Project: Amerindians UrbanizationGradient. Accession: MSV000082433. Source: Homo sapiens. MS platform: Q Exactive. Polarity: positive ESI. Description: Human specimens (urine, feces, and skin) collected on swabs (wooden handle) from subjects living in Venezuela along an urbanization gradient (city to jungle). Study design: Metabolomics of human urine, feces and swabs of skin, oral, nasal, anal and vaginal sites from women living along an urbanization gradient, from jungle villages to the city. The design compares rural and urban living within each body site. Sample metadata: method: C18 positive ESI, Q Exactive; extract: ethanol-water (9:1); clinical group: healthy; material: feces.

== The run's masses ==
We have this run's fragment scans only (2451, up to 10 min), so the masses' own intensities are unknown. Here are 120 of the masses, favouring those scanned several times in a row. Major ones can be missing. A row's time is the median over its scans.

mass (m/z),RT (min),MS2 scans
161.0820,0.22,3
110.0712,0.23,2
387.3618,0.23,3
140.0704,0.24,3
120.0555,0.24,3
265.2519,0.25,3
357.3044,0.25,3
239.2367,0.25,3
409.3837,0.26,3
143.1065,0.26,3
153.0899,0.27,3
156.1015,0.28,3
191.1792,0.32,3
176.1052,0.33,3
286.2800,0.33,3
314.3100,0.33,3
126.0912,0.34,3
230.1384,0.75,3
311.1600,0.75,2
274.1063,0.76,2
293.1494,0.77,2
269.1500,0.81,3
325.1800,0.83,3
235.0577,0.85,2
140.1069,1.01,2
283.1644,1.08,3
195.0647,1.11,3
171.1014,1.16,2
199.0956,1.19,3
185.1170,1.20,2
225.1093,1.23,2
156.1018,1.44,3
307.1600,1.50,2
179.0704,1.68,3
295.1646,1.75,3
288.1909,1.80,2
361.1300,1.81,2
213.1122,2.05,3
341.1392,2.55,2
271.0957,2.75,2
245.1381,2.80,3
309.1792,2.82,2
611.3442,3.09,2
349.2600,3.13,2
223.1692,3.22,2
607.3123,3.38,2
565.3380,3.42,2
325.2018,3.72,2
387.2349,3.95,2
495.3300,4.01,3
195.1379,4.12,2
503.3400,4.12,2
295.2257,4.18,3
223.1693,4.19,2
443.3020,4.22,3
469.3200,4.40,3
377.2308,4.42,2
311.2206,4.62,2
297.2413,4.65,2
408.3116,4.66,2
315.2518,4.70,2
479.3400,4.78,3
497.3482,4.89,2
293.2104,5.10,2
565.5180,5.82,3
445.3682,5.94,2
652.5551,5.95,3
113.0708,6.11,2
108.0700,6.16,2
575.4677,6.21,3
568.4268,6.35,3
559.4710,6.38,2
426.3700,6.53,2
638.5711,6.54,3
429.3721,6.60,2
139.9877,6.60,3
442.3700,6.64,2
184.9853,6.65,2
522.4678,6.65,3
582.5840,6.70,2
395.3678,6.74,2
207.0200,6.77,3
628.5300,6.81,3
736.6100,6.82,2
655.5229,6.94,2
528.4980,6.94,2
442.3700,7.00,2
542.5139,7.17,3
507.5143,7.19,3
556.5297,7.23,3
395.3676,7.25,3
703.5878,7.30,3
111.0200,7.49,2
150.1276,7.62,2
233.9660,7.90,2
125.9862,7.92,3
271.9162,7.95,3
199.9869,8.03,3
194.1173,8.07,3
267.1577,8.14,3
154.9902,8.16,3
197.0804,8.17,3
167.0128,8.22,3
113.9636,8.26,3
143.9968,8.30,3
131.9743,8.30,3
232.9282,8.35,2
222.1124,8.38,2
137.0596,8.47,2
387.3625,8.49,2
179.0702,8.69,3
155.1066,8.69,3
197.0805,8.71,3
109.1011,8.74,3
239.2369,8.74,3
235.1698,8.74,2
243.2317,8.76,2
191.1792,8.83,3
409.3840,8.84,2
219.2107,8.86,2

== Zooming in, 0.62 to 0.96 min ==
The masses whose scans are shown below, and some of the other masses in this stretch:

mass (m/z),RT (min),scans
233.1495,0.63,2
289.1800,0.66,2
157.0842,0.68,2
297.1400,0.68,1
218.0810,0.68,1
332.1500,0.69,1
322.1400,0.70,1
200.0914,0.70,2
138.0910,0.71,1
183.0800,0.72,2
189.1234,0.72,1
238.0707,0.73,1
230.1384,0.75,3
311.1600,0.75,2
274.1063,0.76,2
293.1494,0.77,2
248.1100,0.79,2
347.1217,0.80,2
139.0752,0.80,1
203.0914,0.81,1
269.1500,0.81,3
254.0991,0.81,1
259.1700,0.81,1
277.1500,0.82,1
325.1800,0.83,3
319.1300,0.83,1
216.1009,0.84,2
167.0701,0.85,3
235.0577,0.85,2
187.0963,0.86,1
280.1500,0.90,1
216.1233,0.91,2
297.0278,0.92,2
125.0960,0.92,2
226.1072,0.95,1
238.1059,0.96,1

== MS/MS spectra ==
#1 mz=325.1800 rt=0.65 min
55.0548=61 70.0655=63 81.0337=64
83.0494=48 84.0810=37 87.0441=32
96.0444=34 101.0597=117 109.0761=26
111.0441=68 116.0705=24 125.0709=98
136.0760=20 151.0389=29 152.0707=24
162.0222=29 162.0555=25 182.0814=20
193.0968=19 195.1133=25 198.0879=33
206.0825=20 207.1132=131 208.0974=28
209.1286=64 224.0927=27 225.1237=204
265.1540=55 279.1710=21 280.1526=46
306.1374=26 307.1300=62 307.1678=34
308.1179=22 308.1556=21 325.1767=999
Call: Fragments with one fitting formula: 116.0705 C5H10NO2+, 109.0761 C6H9N2+, 87.0441 C4H7O2+, 84.0810 C5H10N+, 70.0655 C4H8N+, 55.0548 C4H7+. Commonly read as 84.0810 (lysine or pipecolate immonium), 70.0655 (proline immonium), though other structures fit. Formula candidates: C13H29N2O5S+ 0.08. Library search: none.

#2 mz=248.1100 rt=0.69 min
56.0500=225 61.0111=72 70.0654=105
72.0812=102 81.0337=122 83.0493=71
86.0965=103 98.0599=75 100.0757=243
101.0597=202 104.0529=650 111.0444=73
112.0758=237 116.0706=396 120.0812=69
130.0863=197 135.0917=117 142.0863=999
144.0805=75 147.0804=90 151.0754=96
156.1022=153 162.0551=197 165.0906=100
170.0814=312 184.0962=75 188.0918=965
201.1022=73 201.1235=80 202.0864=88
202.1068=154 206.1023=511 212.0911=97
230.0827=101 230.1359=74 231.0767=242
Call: Fragments with one fitting formula: 144.0805 C10H10N+, 120.0812 C8H10N+, 86.0965 C5H12N+, 72.0812 C4H10N+, 70.0654 C4H8N+, 56.0500 C3H6N+. No confident formula. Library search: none.

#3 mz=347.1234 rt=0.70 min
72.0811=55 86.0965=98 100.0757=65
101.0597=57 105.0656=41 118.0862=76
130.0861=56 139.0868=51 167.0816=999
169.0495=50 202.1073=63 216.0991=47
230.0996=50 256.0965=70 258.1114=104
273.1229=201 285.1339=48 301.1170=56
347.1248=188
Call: Likely formula C17H18N2O6 ([M+H]+, ion C17H19N2O6+).
Peak assignments: 72.0811: C4H10N+; 86.0965: C5H12N+; 100.0757: C5H10NO+; 101.0597: C5H9O2+; 105.0656: C3H9N2O2+; 118.0862: C5H12NO2+; 130.0861: C6H12NO2+; 139.0868: C7H11N2O+; 167.0816: C8H11N2O2+; 169.0495: C8H9O4+; 256.0965: C15H14NO3+; 258.1114: C15H16NO3+; 273.1229: C15H17N2O3+; 301.1170: C16H17N2O4+; 347.1248: precursor

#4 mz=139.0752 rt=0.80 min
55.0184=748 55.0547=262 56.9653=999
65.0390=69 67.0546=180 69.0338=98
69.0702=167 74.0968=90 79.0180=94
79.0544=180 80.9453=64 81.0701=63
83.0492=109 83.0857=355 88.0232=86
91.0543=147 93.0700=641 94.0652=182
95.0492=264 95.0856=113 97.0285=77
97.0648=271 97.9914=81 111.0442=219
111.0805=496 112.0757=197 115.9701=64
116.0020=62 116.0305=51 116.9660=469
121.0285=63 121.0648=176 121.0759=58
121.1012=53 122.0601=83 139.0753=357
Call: Ion formula C8H11O2+; adduct and structure open.
Peak assignments: 55.0184: C3H3O+; 55.0547: C4H7+; 65.0390: C5H5+; 67.0546: C5H7+; 69.0338: C4H5O+; 69.0702: C5H9+; 79.0180: C5H3O+; 79.0544: C6H7+; 81.0701: C6H9+; 83.0492: C5H7O+; 83.0857: C6H11+; 91.0543: C7H7+; 93.0700: C7H9+; 95.0492: C6H7O+; 95.0856: C7H11+; 97.0285: C5H5O2+; 97.0648: C6H9O+; 111.0442: C6H7O2+; 111.0805: C7H11O+; 121.0648: C8H9O+; 139.0753: precursor

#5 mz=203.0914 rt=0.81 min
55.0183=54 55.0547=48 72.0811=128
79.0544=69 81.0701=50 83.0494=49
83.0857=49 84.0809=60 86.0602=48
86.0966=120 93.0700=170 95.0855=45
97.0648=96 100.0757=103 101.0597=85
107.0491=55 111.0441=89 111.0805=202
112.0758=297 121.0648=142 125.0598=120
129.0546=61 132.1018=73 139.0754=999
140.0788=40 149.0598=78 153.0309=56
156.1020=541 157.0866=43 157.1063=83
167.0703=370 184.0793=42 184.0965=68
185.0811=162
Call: Losses from the precursor: H2O to 185.0811, 2 H2O to 167.0703, CH2O2 + H2O to 139.0754. Fragments with one fitting formula: 93.0700 C7H9+, 84.0809 C5H10N+, 79.0544 C6H7+, 72.0811 C4H10N+, 55.0183 C3H3O+. No confident formula. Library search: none.

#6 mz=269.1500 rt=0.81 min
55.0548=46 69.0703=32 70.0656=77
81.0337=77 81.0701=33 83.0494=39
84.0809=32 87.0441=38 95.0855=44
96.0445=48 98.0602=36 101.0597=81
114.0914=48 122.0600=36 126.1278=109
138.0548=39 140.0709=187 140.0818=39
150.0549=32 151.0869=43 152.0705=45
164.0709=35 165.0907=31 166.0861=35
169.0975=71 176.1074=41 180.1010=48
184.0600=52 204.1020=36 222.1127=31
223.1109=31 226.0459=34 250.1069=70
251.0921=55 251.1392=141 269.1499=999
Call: Tentative composition C13H21N2O4+.
Peak assignments: 55.0548: C4H7+; 69.0703: C5H9+; 70.0656: C4H8N+; 81.0337: C5H5O+; 81.0701: C6H9+; 83.0494: C5H7O+; 84.0809: C5H10N+; 87.0441: C4H7O2+; 95.0855: C7H11+; 96.0445: C5H6NO+; 98.0602: C5H8NO+; 101.0597: C5H9O2+; 114.0914: C6H12NO+; 122.0600: C7H8NO+; 126.1278: C8H16N+; 138.0548: C7H8NO2+; 140.0709: C7H10NO2+; 150.0549: C8H8NO2+; 151.0869: C8H11N2O+; 152.0705: C8H10NO2+; 164.0709: C9H10NO2+; 165.0907: C10H13O2+; 166.0861: C9H12NO2+; 169.0975: C8H13N2O2+; 176.1074: C11H14NO+; 180.1010: C10H14NO2+; 184.0600: C8H10NO4+; 204.1020: C12H14NO2+; 222.1127: C12H16NO3+; 251.1392: C13H19N2O3+; 269.1499: precursor

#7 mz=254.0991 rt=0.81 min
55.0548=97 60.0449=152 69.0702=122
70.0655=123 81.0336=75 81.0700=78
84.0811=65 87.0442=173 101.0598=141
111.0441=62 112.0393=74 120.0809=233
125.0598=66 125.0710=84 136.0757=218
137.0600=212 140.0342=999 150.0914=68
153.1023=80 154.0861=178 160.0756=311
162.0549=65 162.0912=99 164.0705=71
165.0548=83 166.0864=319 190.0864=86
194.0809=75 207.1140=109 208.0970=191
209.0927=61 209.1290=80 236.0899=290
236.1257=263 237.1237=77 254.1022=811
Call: Losses from the precursor: H2O to 236.0899. Fragments with one fitting formula: 112.0393 C5H6NO2+, 87.0442 C4H7O2+, 84.0811 C5H10N+, 81.0700 C6H9+, 70.0655 C4H8N+, 69.0702 C5H9+, 60.0449 C2H6NO+, 55.0548 C4H7+. Formula candidates: C10H17NNaO5+ 0.30. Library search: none.

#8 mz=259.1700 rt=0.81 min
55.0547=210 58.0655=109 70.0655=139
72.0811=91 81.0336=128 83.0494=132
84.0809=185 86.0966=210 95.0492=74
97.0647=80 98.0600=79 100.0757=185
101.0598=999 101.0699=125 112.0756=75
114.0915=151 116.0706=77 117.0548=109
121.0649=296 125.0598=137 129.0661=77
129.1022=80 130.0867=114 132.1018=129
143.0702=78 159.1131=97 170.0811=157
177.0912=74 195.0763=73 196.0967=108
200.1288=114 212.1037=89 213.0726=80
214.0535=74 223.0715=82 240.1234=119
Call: Fragments with one fitting formula: 86.0966 C5H12N+, 84.0809 C5H10N+, 72.0811 C4H10N+, 70.0655 C4H8N+, 58.0655 C3H8N+, 55.0547 C4H7+. Commonly read as 86.0966 (leucine or isoleucine immonium), 84.0809 (lysine or pipecolate immonium), though other structures fit. No confident formula. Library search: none.

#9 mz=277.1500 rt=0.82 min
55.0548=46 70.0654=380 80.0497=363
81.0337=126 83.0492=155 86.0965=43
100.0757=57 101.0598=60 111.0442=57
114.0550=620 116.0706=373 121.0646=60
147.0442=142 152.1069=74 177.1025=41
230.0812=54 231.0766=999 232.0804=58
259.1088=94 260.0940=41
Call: Fragments with one fitting formula: 116.0706 C5H10NO2+, 114.0550 C5H8NO2+, 80.0497 C5H6N+, 70.0654 C4H8N+. Commonly read as 70.0654 (proline immonium), though other structures fit. No confident formula. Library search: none.

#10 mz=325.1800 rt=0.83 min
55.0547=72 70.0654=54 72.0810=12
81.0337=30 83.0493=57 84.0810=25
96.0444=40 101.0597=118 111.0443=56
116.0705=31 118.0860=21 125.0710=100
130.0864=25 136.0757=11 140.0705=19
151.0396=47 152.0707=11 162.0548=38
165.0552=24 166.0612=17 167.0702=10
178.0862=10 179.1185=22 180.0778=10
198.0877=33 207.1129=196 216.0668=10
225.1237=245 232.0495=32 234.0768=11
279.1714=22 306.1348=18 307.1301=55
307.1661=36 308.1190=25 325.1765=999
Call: Fragments with one fitting formula: 118.0860 C5H12NO2+, 116.0705 C5H10NO2+, 84.0810 C5H10N+, 70.0654 C4H8N+, 55.0547 C4H7+. Commonly read as 70.0654 (proline immonium), though other structures fit. Formula candidates: C13H29N2O5S+ 0.49. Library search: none.

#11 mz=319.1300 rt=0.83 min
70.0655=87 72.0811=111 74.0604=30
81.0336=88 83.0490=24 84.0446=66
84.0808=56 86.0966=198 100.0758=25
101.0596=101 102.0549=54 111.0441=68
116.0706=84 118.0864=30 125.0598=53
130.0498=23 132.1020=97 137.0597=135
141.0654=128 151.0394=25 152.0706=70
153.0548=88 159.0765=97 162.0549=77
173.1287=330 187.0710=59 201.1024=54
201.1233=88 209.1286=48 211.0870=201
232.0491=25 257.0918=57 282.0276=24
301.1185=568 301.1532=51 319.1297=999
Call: Losses from the precursor: H2O to 301.1185. Fragments with one fitting formula: 141.0654 C6H9N2O2+, 118.0864 C5H12NO2+, 116.0706 C5H10NO2+, 102.0549 C4H8NO2+, 86.0966 C5H12N+, 84.0808 C5H10N+, 84.0446 C4H6NO+, 74.0604 C3H8NO+, 72.0811 C4H10N+, 70.0655 C4H8N+. Commonly read as 86.0966 (leucine or isoleucine immonium), 70.0655 (proline immonium), though other structures fit. Formula candidates: C16H19N2O5+ 0.36. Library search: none.

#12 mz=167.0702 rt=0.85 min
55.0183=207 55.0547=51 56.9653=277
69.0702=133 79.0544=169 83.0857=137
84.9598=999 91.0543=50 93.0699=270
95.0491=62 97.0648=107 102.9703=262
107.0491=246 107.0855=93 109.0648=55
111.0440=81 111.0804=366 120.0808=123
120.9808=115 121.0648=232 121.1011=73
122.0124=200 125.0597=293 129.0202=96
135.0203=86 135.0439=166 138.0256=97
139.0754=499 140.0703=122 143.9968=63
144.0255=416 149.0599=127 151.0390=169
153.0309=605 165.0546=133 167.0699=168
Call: Losses from the precursor: CO to 139.0754, C2H2O to 125.0597, C2H4O2 to 107.0491, C2H2O3 to 93.0699. Fragments with one fitting formula: 107.0855 C8H11+, 93.0699 C7H9+, 79.0544 C6H7+, 69.0702 C5H9+, 55.0547 C4H7+, 55.0183 C3H3O+. No confident formula. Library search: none.

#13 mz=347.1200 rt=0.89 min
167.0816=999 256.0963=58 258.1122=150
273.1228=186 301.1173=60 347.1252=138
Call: Likely formula C17H18N2O6 ([M+H]+, ion C17H19N2O6+).
Peak assignments: 167.0816: C8H11N2O2+; 256.0963: C15H14NO3+; 258.1122: C15H16NO3+; 273.1228: C15H17N2O3+; 301.1173: C16H17N2O4+; 347.1252: precursor

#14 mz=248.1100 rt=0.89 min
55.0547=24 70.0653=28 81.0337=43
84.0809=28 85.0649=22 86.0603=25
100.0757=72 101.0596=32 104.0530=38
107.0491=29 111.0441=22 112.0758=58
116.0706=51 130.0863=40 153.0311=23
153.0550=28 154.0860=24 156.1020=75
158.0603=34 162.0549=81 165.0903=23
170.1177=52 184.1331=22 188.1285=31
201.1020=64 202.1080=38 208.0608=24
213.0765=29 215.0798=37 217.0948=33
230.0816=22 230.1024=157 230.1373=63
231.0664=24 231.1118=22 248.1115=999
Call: Fragments with one fitting formula: 86.0603 C4H8NO+, 84.0809 C5H10N+, 70.0653 C4H8N+, 55.0547 C4H7+. Commonly read as 84.0809 (lysine or pipecolate immonium), 70.0653 (proline immonium), though other structures fit. No confident formula. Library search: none.

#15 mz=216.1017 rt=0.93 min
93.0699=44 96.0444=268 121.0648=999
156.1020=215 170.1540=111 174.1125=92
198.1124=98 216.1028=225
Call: Tentative composition C13H14NO2+.
Peak assignments: 93.0699: C7H9+; 96.0444: C5H6NO+; 121.0648: C8H9O+; 216.1028: precursor

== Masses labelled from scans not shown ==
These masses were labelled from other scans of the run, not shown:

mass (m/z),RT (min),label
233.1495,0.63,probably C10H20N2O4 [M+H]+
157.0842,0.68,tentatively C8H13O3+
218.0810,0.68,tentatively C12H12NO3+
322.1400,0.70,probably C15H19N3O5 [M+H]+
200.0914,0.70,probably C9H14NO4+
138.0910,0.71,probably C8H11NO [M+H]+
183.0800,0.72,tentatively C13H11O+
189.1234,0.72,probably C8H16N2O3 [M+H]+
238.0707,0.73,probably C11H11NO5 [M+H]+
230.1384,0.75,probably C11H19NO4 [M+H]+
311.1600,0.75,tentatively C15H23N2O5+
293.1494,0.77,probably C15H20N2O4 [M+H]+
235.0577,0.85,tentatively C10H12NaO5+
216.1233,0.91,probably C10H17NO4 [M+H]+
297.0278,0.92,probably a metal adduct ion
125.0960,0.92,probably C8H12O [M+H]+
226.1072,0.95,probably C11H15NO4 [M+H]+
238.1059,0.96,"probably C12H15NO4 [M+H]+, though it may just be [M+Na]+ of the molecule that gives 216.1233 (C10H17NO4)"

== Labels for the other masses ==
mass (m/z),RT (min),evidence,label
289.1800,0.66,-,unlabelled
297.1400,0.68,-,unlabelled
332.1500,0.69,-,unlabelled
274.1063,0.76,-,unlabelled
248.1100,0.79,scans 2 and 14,unlabelled
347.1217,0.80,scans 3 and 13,probably C17H18N2O6 [M+H]+
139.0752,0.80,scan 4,C8H11O2+
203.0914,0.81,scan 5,unlabelled
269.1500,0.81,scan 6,tentatively C13H21N2O4+
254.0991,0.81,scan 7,unlabelled
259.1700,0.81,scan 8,unlabelled
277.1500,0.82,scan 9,unlabelled
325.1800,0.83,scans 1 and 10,unlabelled
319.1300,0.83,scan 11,unlabelled
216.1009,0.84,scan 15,tentatively C13H14NO2+
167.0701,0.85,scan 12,unlabelled
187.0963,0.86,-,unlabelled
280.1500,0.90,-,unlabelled